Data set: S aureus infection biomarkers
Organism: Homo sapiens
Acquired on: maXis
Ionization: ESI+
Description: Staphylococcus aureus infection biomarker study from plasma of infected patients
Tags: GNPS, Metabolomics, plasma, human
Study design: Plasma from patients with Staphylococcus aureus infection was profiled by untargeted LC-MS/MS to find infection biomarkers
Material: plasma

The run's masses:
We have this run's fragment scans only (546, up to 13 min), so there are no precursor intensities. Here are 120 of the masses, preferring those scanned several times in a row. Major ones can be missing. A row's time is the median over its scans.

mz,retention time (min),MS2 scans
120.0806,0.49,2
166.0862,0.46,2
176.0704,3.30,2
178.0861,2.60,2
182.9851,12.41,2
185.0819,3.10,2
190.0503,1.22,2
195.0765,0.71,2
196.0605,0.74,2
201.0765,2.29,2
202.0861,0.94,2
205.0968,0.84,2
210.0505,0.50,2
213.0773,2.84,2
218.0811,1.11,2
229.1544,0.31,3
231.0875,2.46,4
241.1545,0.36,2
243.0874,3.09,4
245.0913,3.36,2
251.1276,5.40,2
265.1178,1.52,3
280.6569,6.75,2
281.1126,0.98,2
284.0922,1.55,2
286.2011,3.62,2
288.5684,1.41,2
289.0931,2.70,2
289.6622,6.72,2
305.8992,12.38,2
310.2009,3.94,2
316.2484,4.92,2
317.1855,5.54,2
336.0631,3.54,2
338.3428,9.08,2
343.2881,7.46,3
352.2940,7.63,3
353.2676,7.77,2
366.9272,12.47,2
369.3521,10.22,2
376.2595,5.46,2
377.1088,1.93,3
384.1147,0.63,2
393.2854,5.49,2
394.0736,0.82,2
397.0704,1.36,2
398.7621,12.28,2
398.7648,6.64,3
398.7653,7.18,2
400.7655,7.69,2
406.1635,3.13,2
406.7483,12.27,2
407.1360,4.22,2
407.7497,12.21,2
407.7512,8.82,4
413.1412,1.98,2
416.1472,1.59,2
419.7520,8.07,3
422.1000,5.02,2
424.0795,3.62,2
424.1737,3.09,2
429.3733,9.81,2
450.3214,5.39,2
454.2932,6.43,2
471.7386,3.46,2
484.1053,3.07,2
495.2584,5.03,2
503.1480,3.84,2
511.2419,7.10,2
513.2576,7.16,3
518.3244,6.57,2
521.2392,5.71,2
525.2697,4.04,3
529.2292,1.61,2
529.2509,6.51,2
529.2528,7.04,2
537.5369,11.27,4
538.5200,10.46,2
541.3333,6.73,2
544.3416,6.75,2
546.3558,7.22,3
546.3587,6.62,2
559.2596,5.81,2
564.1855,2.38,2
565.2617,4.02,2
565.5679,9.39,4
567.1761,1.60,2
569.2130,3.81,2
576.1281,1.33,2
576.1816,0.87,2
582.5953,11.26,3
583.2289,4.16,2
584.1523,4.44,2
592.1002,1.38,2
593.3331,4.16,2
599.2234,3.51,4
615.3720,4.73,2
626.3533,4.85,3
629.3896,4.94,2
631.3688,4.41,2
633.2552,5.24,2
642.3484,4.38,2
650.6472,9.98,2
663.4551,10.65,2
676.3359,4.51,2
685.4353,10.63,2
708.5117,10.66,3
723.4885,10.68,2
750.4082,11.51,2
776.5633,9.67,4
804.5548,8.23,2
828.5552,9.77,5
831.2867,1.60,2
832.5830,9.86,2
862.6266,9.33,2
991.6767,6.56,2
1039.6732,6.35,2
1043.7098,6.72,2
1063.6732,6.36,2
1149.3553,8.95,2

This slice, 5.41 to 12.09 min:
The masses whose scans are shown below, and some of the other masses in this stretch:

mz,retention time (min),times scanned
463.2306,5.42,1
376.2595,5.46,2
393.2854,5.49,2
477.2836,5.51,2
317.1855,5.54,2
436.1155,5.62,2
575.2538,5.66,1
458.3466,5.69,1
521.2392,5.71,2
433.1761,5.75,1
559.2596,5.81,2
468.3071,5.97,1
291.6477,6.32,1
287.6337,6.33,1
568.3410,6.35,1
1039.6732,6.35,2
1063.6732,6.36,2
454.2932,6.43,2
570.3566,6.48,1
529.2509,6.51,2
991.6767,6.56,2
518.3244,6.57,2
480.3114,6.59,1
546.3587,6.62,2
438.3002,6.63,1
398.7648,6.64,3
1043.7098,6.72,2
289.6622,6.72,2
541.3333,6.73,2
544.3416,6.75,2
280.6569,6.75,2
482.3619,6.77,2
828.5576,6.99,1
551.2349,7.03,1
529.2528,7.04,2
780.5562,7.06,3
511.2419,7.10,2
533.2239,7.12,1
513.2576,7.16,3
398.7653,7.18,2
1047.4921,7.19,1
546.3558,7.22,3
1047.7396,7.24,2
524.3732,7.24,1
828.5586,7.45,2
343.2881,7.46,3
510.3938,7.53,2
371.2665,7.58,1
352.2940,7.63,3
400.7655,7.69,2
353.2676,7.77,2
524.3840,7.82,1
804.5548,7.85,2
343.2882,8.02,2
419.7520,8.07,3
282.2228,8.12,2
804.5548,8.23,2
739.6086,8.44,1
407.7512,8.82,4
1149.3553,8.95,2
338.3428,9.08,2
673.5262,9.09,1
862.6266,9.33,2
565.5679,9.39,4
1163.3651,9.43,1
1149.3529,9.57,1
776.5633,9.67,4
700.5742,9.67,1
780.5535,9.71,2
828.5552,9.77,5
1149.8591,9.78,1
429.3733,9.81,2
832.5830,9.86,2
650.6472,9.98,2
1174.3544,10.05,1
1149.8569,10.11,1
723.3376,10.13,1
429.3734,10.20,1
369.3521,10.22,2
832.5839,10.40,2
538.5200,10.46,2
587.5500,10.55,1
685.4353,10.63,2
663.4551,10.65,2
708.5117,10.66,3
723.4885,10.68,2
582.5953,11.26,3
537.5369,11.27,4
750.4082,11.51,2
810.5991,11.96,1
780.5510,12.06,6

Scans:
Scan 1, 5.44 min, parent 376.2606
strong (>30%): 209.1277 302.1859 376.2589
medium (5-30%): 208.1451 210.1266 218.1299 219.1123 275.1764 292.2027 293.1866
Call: [M+H]+ of C21H33N3O3, probably CC(C)(C)C(=O)Nc1cc(NC(=O)C(C)(C)C)cc(NC(=O)C(C)(C)C)c1. Likely class: Benzene and substituted derivatives.
Annotated peaks: m/z 208.1451 C11H18N3O+; m/z 209.1277 C11H17N2O2+; m/z 210.1266 C12H18O3+•; m/z 219.1123 C12H15N2O2+; m/z 275.1764 C16H23N2O2+; m/z 292.2027 C16H26N3O2+; m/z 293.1866 C16H25N2O3+; m/z 302.1859 C17H24N3O2+; m/z 376.2589 precursor
Structure candidates for C21H33N3O3 [M+H]+, most likely first: CC(C)(C)C(=O)Nc1cc(NC(=O)C(C)(C)C)cc(NC(=O)C(C)(C)C)c1, p=0.70; something else, p=0.30

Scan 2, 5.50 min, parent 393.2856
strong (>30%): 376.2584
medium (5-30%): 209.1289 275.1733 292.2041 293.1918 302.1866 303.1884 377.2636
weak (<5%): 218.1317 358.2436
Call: Appears at about the same time as scan 1, and the two masses fit one molecule, C21H33N3O3, as [M+H]+ there and [M+NH4]+ here. [M+NH4]+ of C21H33N3O3; best candidate, uncertain: CC(C)(C)C(=O)Nc1cc(NC(=O)C(C)(C)C)cc(NC(=O)C(C)(C)C)c1. Likely class: Benzene and substituted derivatives.
Annotated peaks: m/z 209.1289 C11H17N2O2+; m/z 275.1733 C16H23N2O2+; m/z 302.1866 C19H26O3+•; m/z 376.2584 C21H34N3O3+
Structure candidates for C21H33N3O3 [M+NH4]+, most likely first: CC(C)(C)C(=O)Nc1cc(NC(=O)C(C)(C)C)cc(NC(=O)C(C)(C)C)c1, p=0.66; N-[3,5-bis(2-methylbutanoylamino)phenyl]-2-methylbutanamide, CCC(C)C(=O)Nc1cc(NC(=O)C(C)CC)cc(NC(=O)C(C)CC)c1, p=0.05; something else, p=0.29

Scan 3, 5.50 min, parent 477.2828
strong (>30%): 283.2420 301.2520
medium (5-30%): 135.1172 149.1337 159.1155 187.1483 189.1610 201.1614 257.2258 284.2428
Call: Best ion formula, uncertain: C27H41O7+.
Annotated peaks: m/z 135.1172 C10H15+; m/z 187.1483 C14H19+; m/z 257.2258 C19H29+; m/z 283.2420 C21H31+; m/z 301.2520 C21H33O+

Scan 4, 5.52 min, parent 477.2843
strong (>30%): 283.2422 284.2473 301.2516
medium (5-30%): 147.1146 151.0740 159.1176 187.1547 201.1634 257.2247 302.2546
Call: Best ion formula, uncertain: C27H41O7+. This ion alone may not settle the call.
Annotated peaks: m/z 159.1176 C12H15+; m/z 201.1634 C15H21+; m/z 257.2247 C19H29+; m/z 283.2422 C21H31+; m/z 301.2516 C21H33O+

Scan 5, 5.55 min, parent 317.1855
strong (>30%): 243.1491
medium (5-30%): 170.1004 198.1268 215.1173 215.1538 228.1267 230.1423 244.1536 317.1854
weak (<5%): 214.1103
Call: [M+H]+ of C18H24N2O3; a weak lead is CCC1=C(C)C(=O)NC1=Cc1[nH]c(C)c(CCC(=O)OC)c1C or something close to it. Likely class: Tetrapyrroles and derivatives.
Annotated peaks: m/z 198.1268 C14H16N+; m/z 215.1173 C13H15N2O+; m/z 215.1538 C14H19N2+; m/z 228.1267 C14H16N2O+•; m/z 243.1491 C15H19N2O+
Structure candidates for C18H24N2O3 [M+H]+, most likely first: CCC1=C(C)C(=O)NC1=Cc1[nH]c(C)c(CCC(=O)OC)c1C, p=0.17; CCC1=C(C)C(=O)NC1=Cc1[nH]c(C)c(C)c1CCC(=O)OC, p=0.07; something else, p=0.76

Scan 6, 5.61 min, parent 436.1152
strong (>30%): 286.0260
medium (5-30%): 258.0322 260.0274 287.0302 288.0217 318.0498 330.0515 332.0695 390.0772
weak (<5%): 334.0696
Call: Likely formula C21H22ClNO7 ([M+H]+, ion C21H23ClNO7+).
Annotated peaks: m/z 258.0322 C14H9ClNO2+; m/z 286.0260 C15H9ClNO3+; m/z 330.0515 C17H13ClNO4+; m/z 332.0695 C17H15ClNO4+; m/z 334.0696 C13H17ClNO7+
Structure candidates for C21H22ClNO7 [M+H]+, most likely first: CCOC(=O)c1c(COCC(=O)OC)nc(C)c(C(=O)OC)c1-c1ccccc1Cl (in silico), p=0.20; something else, p=0.80

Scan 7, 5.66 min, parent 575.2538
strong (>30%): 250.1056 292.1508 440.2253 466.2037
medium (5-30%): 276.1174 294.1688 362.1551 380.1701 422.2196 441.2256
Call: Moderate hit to para-Hydroxyatorvastatin, CC(C)c1c(C(=O)Nc2ccc(O)cc2)c(-c2ccccc2)c(-c2ccc(F)cc2)n1CCC(O)CC(O)CC(=O)O; C33H35FN2O6 as [M+H]+. The formula is firmer than the structure. The spectrum does not separate it from ortho-Hydroxyatorvastatin (CC(C)c1c(C(=O)Nc2ccccc2O)c(-c2ccccc2)c(-c2ccc(F)cc2)n1CCC(O)CC(O)CC(=O)O).
Annotated peaks: m/z 250.1056 C13H16NO4+; m/z 276.1174 C19H15FN+; m/z 292.1508 C20H19FN+; m/z 294.1688 C16H24NO4+

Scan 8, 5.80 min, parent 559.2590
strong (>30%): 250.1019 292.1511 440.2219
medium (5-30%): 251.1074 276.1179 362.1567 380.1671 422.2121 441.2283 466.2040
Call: Likely formula C33H35FN2O5 ([M+H]+, ion C33H36FN2O5+).
Annotated peaks: m/z 250.1019 C17H13FN+; m/z 276.1179 C19H15FN+; m/z 292.1511 C20H19FN+; m/z 362.1567 C23H21FNO2+

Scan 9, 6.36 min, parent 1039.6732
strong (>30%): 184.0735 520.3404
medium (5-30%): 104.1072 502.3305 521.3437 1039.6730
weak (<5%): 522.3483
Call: Best ion formula, uncertain: C52H101N2O14P2+. Much of the strong signal is not assigned to this ion.

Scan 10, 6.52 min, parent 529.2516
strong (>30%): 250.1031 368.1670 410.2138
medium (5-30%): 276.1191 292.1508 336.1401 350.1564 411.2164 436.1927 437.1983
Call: [M+H]+ of C32H33FN2O4, probably COC(=O)CC(O)CCn1c(-c2ccc(F)cc2)c(-c2ccccc2)c(C(=O)Nc2ccccc2)c1C(C)C. Likely class: Pyrroles.
Annotated peaks: m/z 250.1031 C17H13FN+; m/z 276.1191 C19H15FN+; m/z 292.1508 C20H19FN+
Structure candidates for C32H33FN2O4 [M+H]+, most likely first: COC(=O)CC(O)CCn1c(-c2ccc(F)cc2)c(-c2ccccc2)c(C(=O)Nc2ccccc2)c1C(C)C, p=0.76; something else, p=0.24

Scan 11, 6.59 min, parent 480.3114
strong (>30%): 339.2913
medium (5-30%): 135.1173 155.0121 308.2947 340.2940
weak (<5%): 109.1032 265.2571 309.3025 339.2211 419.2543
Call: Level 3: C23H46NO7P | [M+H]+ | LPE 18:1 or isomer. Double-bond position and branching are not determined.
Annotated peaks: m/z 135.1173 C10H15+; m/z 308.2947 C20H38NO+; m/z 339.2913 C21H39O3+

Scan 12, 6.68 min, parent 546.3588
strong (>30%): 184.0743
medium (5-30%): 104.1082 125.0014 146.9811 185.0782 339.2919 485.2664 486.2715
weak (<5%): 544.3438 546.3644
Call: Likely the lipid LPC 20:3 (C28H52NO7P, [M+H]+).
Annotated peaks: m/z 104.1082 C5H14NO+; m/z 339.2919 C21H39O3+

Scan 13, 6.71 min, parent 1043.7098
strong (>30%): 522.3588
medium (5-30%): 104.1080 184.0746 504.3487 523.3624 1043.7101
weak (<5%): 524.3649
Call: The ion is C52H105N2O14P2+. Much of the strong signal is not assigned to this ion.

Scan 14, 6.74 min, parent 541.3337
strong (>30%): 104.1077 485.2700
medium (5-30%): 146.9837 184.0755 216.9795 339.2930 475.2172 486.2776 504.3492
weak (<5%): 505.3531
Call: Precursor loses C4H8 to 485.2700. By mass alone: 104.1077 C5H14NO+. Often a marker: 104.1077 (choline); isomers are possible. No confident formula. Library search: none.

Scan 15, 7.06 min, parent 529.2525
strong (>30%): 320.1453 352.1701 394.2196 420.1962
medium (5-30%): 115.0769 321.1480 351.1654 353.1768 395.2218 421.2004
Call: Likely formula C32H33FN2O4 ([M+H]+, ion C32H34FN2O4+). Likely class: Pyrroles.
Annotated peaks: m/z 394.2196 C25H29FNO2+
Structure candidates for C32H33FN2O4 [M+H]+, most likely first: COC(=O)CCCCn1c(-c2ccc(F)cc2)c(-c2ccccc2)c(C(=O)Nc2ccc(O)cc2)c1C(C)C (in silico), p=0.11; COC(=O)CCCCn1c(-c2ccc(F)cc2)c(-c2ccccc2)c(C(=O)Nc2ccccc2O)c1C(C)C (in silico), p=0.04; something else, p=0.85

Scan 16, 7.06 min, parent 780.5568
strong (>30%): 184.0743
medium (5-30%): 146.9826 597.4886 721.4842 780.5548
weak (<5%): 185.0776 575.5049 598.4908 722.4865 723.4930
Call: Best ion formula, uncertain: C42H80NNaO8P+. Likely class: Glycerophospholipids.
Annotated peaks: m/z 146.9826 C2H5NaO4P+; m/z 780.5548 precursor

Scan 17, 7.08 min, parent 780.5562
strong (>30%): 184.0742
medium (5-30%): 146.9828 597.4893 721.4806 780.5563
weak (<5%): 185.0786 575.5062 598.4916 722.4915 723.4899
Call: Best ion formula, uncertain: C42H80NNaO8P+.
Annotated peaks: m/z 146.9828 C2H5NaO4P+; m/z 721.4806 C39H71NaO8P+; m/z 780.5563 precursor

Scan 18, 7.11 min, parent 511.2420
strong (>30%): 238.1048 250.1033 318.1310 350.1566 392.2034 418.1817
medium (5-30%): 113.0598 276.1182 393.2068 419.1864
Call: Best ion formula, uncertain: C32H32FN2O3+. This scan alone may not settle the call.
Annotated peaks: m/z 113.0598 C6H9O2+; m/z 250.1033 C17H13FN+; m/z 276.1182 C19H15FN+; m/z 318.1310 C21H17FNO+; m/z 350.1566 C22H21FNO2+
Structure candidates, most likely first: COC(=O)CC(O)CCn1c(-c2ccc(F)cc2)c(-c2ccccc2)c(C(=O)Nc2ccccc2)c1C(C)C as [M+H-H2O]+, p=0.25; CC(C)c1c(C(=O)Nc2ccccc2)c(-c2ccccc2)c(-c2ccc(F)cc2)n1CCC1CCC(=O)O1 as [M+H]+, p=0.08; something else, p=0.67

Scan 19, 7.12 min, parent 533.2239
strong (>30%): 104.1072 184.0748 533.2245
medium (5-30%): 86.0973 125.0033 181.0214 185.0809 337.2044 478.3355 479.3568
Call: By mass alone: 104.1072 C5H14NO+, 86.0973 C5H12N+. Often a marker: 104.1072 (choline); isomers are possible. No confident formula. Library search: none.

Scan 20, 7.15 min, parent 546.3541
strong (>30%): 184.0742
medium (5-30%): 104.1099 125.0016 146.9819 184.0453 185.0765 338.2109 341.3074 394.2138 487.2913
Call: Likely formula C28H52NO7P ([M+H]+, ion C28H53NO7P+). Likely class: Glycerophospholipids.
Annotated peaks: m/z 184.0742 C5H15NO4P+; m/z 338.2109 C15H33NO5P+

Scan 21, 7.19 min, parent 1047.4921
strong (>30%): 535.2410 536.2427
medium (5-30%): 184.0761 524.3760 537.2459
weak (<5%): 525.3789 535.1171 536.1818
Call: Best ion formula, uncertain: C64H66F2N4NaO6+. This ion alone may not settle the call. Much of the strong signal is not assigned to this ion.

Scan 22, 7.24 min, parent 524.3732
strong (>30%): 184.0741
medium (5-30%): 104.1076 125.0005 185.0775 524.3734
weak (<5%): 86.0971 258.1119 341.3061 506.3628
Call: [M+H]+ of LPC 18:0, C26H54NO7P (rule-based lipid annotation).
Annotated peaks: m/z 104.1076 C5H14NO+; m/z 125.0005 C2H6O4P+; m/z 184.0741 C5H15NO4P+; m/z 524.3734 precursor

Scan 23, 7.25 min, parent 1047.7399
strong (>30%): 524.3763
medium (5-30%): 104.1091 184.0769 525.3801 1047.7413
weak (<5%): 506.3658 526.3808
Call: Elutes with scan 22, and together they fit one molecule, C26H54NO7P, as [M+H]+ there and [2M+H]+ here. The ion is then C52H109N2O14P2+.

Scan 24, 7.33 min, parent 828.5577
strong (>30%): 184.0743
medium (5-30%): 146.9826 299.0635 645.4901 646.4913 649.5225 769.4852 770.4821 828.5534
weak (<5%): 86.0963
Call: Best ion formula, uncertain: C46H80NNaO8P+. Likely class: Glycerophospholipids.
Annotated peaks: m/z 86.0963 C5H12N+; m/z 146.9826 C2H5NaO4P+; m/z 649.5225 C43H69O4+; m/z 828.5534 precursor

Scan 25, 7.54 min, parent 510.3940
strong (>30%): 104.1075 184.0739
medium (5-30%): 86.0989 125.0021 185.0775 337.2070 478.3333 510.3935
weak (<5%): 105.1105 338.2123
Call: Likely the lipid LPC O-18:0 (C26H56NO6P, [M+H]+).
Annotated peaks: m/z 104.1075 C5H14NO+; m/z 184.0739 C5H15NO4P+; m/z 510.3935 precursor

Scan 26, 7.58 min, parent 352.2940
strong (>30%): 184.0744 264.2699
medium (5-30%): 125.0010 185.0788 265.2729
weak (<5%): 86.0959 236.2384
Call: Candidate ion formulas, none certain: C20H38N3O2+ 0.12. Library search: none.

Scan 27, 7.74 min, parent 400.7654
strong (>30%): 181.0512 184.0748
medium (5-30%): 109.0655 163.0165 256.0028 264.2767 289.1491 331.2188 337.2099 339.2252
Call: By mass alone: 109.0655 C7H9O+. No confident formula. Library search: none.

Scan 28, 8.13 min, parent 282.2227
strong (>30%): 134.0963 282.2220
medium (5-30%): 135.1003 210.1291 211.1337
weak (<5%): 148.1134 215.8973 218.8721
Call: [M+H]+ of C20H27N; best candidate, uncertain: N-phenyl-4-(2,4,4-trimethylpentan-2-yl)aniline, CC(C)(C)CC(C)(C)c1ccc(Nc2ccccc2)cc1. Likely class: Benzene and substituted derivatives.
Annotated peaks: m/z 134.0963 C9H12N+; m/z 210.1291 C15H16N+; m/z 282.2220 precursor
Structure candidates for C20H27N [M+H]+, most likely first: N-phenyl-4-(2,4,4-trimethylpentan-2-yl)aniline, CC(C)(C)CC(C)(C)c1ccc(Nc2ccccc2)cc1, p=0.57; DBDPA, CC(C)(C)c1ccc(Nc2ccc(C(C)(C)C)cc2)cc1, p=0.10; 4-(2-methylheptan-2-yl)-N-phenylaniline, CCCCCC(C)(C)c1ccc(Nc2ccccc2)cc1, p=0.06; something else, p=0.27

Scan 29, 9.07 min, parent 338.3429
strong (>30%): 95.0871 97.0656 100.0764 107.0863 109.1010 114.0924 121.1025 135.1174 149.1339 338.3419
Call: Likely formula C22H43NO ([M+H]+, ion C22H44NO+).
Annotated peaks: m/z 97.0656 C6H9O+; m/z 100.0764 C5H10NO+; m/z 107.0863 C8H11+; m/z 109.1010 C8H13+; m/z 114.0924 C6H12NO+; m/z 135.1174 C10H15+; m/z 338.3419 precursor

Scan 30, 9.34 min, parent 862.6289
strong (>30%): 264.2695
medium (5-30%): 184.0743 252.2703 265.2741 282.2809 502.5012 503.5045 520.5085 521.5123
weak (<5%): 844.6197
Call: [M+H]+ of Hex2Cer 18:1;O2/16:0, C46H87NO13; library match, given at the level the spectrum supports. Double-bond positions are not determined. (dihexosylceramide).
Annotated peaks: m/z 252.2703 C17H34N+; m/z 264.2695 C18H34N+; m/z 282.2809 C18H36NO+; m/z 502.5012 C34H64NO+; m/z 520.5085 C34H66NO2+; m/z 844.6197 C46H86NO12+

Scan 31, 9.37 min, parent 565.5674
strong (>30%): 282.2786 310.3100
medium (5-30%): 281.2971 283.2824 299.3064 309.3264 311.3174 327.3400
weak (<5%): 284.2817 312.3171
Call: [M+H]+ of C36H72N2O2; probably N-[2-(hexadecanoylamino)ethyl]octadecanamide, CCCCCCCCCCCCCCCCCC(=O)NCCNC(=O)CCCCCCCCCCCCCCC or a near isomer. Likely class: Fatty Acyls.
Annotated peaks: m/z 281.2971 C18H37N2+; m/z 282.2786 C18H36NO+; m/z 299.3064 C18H39N2O+; m/z 309.3264 C20H41N2+; m/z 310.3100 C20H40NO+

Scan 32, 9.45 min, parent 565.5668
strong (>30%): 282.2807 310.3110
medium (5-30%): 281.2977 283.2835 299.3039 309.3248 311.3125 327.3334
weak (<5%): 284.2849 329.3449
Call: [M+H]+ of C36H72N2O2; probably N-[2-(hexadecanoylamino)ethyl]octadecanamide, CCCCCCCCCCCCCCCCCC(=O)NCCNC(=O)CCCCCCCCCCCCCCC or a near isomer.
Annotated peaks: m/z 282.2807 C18H36NO+; m/z 299.3039 C18H39N2O+; m/z 309.3248 C20H41N2+; m/z 310.3110 C20H40NO+

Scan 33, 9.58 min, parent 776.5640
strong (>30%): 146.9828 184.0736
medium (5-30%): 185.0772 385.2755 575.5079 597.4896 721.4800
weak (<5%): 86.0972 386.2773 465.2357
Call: Best ion formula, uncertain: C45H79NO7P+.
Annotated peaks: m/z 184.0736 C5H15NO4P+; m/z 385.2755 C25H37O3+

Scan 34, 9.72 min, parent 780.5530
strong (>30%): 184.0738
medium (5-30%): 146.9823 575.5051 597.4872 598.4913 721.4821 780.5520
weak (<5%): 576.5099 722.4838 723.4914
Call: Best ion formula, uncertain: C42H80NNaO8P+. Likely class: Glycerophospholipids.
Annotated peaks: m/z 146.9823 C2H5NaO4P+; m/z 721.4821 C39H71NaO8P+; m/z 780.5520 precursor

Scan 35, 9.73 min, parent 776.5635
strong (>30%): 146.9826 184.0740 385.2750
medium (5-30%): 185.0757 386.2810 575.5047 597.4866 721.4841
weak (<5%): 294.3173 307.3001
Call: The ion is C45H79NO7P+. Likely class: Glycerophospholipids.
Annotated peaks: m/z 184.0740 C5H15NO4P+; m/z 294.3173 C20H40N+; m/z 385.2750 C25H37O3+; m/z 575.5047 C37H67O4+

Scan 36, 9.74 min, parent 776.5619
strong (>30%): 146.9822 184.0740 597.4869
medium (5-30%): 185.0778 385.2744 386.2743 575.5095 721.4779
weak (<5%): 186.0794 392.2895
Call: Best ion formula, uncertain: C45H79NO7P+.
Annotated peaks: m/z 184.0740 C5H15NO4P+; m/z 385.2744 C25H37O3+

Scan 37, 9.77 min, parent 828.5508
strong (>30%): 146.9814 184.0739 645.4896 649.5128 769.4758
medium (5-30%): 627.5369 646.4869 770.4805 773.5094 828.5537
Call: The ion is C46H80NNaO8P+. Likely class: Glycerophospholipids.
Annotated peaks: m/z 146.9814 C2H5NaO4P+; m/z 769.4758 C43H71NaO8P+; m/z 828.5537 precursor

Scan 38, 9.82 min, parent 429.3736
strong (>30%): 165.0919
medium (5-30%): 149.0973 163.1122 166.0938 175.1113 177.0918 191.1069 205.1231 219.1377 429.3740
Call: The ion is C29H49O2+. Likely class: Prenol lipids.
Annotated peaks: m/z 163.1122 C11H15O+; m/z 165.0919 C10H13O2+; m/z 175.1113 C12H15O+; m/z 177.0918 C11H13O2+; m/z 191.1069 C12H15O2+; m/z 205.1231 C13H17O2+; m/z 219.1377 C14H19O2+; m/z 429.3740 precursor

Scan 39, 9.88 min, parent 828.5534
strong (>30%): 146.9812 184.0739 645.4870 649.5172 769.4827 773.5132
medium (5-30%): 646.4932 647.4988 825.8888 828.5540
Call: Likely the lipid PC 40:9 (C48H78NO8P, [M+H]+).
Annotated peaks: m/z 184.0739 C5H15NO4P+; m/z 769.4827 C45H70O8P+; m/z 773.5132 C45H74O8P+; m/z 828.5540 precursor

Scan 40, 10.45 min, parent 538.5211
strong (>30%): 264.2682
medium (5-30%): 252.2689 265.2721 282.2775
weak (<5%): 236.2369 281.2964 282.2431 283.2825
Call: ceramide; Cer 18:1;O2/16:0; C34H67NO3; [M+H]+.
Annotated peaks: m/z 236.2369 C16H30N+; m/z 252.2689 C17H34N+; m/z 264.2682 C18H34N+; m/z 282.2775 C18H36NO+

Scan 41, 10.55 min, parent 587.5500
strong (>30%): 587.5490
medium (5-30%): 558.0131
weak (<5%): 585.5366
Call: Best ion formula, uncertain: C36H72N2NaO2+. This ion alone may not settle the call.

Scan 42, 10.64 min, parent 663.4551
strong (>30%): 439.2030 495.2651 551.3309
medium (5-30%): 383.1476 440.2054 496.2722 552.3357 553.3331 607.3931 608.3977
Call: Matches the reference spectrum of Tris(2,4-di-tert-butylphenyl)phosphate. Formula C42H63O4P, ion [M+H]+, structure CC(C)(C)c1ccc(OP(=O)(Oc2ccc(C(C)(C)C)cc2C(C)(C)C)Oc2ccc(C(C)(C)C)cc2C(C)(C)C)c(C(C)(C)C)c1. (Organic acids and derivatives > Organic phosphoric acids and derivatives).
Annotated peaks: m/z 439.2030 C26H32O4P+; m/z 495.2651 C30H40O4P+; m/z 496.2722 C30H41O4P+•; m/z 551.3309 C34H48O4P+; m/z 607.3931 C38H56O4P+

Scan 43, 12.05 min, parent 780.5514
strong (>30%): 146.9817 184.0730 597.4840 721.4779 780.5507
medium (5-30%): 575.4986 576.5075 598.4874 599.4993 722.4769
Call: Likely formula C42H80NO8P ([M+Na]+, ion C42H80NNaO8P+). Likely class: Glycerophospholipids.
Annotated peaks: m/z 146.9817 C2H5NaO4P+; m/z 721.4779 C39H71NaO8P+; m/z 722.4769 C38H70NNaO8P+; m/z 780.5507 precursor

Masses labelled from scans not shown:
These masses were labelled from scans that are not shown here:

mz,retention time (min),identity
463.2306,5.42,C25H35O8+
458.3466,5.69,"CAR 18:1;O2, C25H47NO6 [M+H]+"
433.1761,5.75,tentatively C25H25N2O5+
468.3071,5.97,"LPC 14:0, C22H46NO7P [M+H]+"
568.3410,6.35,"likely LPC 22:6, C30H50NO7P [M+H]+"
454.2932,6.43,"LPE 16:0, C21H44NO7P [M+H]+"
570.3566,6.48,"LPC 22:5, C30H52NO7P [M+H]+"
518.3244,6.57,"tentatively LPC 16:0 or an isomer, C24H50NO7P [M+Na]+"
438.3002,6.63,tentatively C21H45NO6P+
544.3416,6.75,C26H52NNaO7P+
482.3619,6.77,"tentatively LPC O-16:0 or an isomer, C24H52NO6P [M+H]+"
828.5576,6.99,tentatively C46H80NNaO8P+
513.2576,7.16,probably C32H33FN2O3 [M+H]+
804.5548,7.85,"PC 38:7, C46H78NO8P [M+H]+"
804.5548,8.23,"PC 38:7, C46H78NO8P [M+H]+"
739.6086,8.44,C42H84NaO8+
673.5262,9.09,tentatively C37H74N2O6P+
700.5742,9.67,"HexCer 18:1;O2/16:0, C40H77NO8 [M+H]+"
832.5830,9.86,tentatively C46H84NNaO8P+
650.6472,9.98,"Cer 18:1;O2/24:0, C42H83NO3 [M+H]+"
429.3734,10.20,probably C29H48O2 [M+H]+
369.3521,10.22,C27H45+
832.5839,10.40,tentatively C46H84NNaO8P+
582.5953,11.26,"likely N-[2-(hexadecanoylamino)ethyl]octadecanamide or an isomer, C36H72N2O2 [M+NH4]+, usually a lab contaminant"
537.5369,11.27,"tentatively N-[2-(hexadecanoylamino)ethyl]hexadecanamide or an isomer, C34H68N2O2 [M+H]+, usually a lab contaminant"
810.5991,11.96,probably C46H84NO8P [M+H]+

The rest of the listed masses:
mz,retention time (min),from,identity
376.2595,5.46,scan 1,"likely CC(C)(C)C(=O)Nc1cc(NC(=O)C(C)(C)C)cc(NC(=O)C(C)(C)C)c1, C21H33N3O3 [M+H]+, usually a lab contaminant"
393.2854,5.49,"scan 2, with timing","probably [M+NH4]+ of the molecule that gives 376.2595 (C21H33N3O3), usually a lab contaminant"
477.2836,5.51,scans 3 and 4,tentatively C27H41O7+
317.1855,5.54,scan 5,"tentatively CCC1=C(C)C(=O)NC1=Cc1[nH]c(C)c(CCC(=O)OC)c1C or an isomer, C18H24N2O3 [M+H]+"
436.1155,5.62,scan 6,probably C21H22ClNO7 [M+H]+
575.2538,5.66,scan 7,"tentatively para-Hydroxyatorvastatin or an isomer, C33H35FN2O6 [M+H]+"
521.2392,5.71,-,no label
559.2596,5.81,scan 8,probably C33H35FN2O5 [M+H]+
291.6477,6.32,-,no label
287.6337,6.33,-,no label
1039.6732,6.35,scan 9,tentatively C52H101N2O14P2+ (the spectrum may be mixed)
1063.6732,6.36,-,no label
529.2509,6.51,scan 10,"likely COC(=O)CC(O)CCn1c(-c2ccc(F)cc2)c(-c2ccccc2)c(C(=O)Nc2ccccc2)c1C(C)C, C32H33FN2O4 [M+H]+"
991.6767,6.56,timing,probably [2M+H]+ of the molecule that gives 518.3244 (tentatively LPC 16:0 or an isomer)
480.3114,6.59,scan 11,"tentatively LPE 18:1 or an isomer, C23H46NO7P [M+H]+"
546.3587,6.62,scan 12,"likely LPC 20:3, C28H52NO7P [M+H]+"
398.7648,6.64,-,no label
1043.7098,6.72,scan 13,probably C52H105N2O14P2+ (the spectrum may be mixed)
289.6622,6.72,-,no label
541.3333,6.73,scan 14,no label
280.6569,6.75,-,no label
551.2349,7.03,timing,probably [M+Na]+ of the molecule that gives 529.2528 (C32H33FN2O4)
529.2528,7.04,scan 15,probably C32H33FN2O4 [M+H]+
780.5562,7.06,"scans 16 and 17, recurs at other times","tentatively C42H80NNaO8P+ (perhaps background, or a peak's tail)"
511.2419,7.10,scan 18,tentatively C32H32FN2O3+
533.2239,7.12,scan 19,no label
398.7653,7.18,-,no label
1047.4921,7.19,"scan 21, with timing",probably [2M+Na]+ of the molecule that gives 513.2576 (C32H33FN2O3)
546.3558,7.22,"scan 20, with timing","probably C28H52NO7P [M+H]+, though it may just be [M+Na]+ of the molecule that gives 524.3732 (LPC 18:0)"
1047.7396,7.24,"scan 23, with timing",probably [2M+H]+ of the molecule that gives 524.3732 (LPC 18:0)
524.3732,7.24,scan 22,"LPC 18:0, C26H54NO7P [M+H]+"
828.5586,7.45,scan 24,tentatively C46H80NNaO8P+
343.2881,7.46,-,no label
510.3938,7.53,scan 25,"likely LPC O-18:0, C26H56NO6P [M+H]+"
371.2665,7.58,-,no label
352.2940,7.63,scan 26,no label
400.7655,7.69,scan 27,no label
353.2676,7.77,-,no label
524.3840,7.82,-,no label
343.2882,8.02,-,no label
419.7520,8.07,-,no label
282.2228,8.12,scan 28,"tentatively N-phenyl-4-(2,4,4-trimethylpentan-2-yl)aniline, C20H27N [M+H]+, usually a lab contaminant"
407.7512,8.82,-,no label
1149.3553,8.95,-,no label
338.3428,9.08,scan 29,probably C22H43NO [M+H]+
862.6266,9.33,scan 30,"putatively Hex2Cer 18:1;O2/16:0, C46H87NO13 [M+H]+"
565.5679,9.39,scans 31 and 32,"likely N-[2-(hexadecanoylamino)ethyl]octadecanamide or an isomer, C36H72N2O2 [M+H]+, usually a lab contaminant"
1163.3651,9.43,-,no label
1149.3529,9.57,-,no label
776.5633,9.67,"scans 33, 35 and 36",tentatively C45H79NO7P+
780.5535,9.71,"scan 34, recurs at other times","tentatively C42H80NNaO8P+ (perhaps background, or a peak's tail)"
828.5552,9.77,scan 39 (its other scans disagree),"likely PC 40:9, C48H78NO8P [M+H]+"
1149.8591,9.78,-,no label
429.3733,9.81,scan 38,C29H49O2+
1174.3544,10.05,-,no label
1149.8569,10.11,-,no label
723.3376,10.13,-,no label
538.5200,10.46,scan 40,"Cer 18:1;O2/16:0, C34H67NO3 [M+H]+"
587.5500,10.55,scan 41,tentatively C36H72N2NaO2+
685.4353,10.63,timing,"probably [M+Na]+ of the molecule that gives 663.4551 (putatively Tris(2,4-di-tert-butylphenyl)phosphate), usually a lab contaminant"
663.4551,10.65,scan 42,"putatively Tris(2,4-di-tert-butylphenyl)phosphate, C42H63O4P [M+H]+, usually a lab contaminant"
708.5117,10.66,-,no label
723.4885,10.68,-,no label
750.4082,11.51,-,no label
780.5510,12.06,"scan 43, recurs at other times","probably C42H80NO8P [M+Na]+ (perhaps background, or a peak's tail)"

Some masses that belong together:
- At 5.46 min, 2 masses probably come from one molecule, likely CC(C)(C)C(=O)Nc1cc(NC(=O)C(C)(C)C)cc(NC(=O)C(C)(C)C)c1 (C21H33N3O3), usually a lab contaminant: 376.2595 [M+H]+ and 393.2854 [M+NH4]+.
- At 6.57 min, 2 masses probably come from one molecule, tentatively LPC 16:0 or an isomer (C24H50NO7P): 518.3244 [M+Na]+ and 991.6767 [2M+H]+.
- At 7.04 min, 2 masses probably come from one molecule, C32H33FN2O4: 529.2528 [M+H]+ and 551.2349 [M+Na]+.
- At 7.16 min, 2 masses probably come from one molecule, C32H33FN2O3: 513.2576 [M+H]+ and 1047.4921 [2M+Na]+.
- At 7.24 min, 2 masses probably come from one molecule, LPC 18:0 (C26H54NO7P): 524.3732 [M+H]+ and 1047.7396 [2M+H]+.
- At 10.65 min, 2 masses probably come from one molecule, putatively Tris(2,4-di-tert-butylphenyl)phosphate (C42H63O4P), usually a lab contaminant: 663.4551 [M+H]+ and 685.4353 [M+Na]+.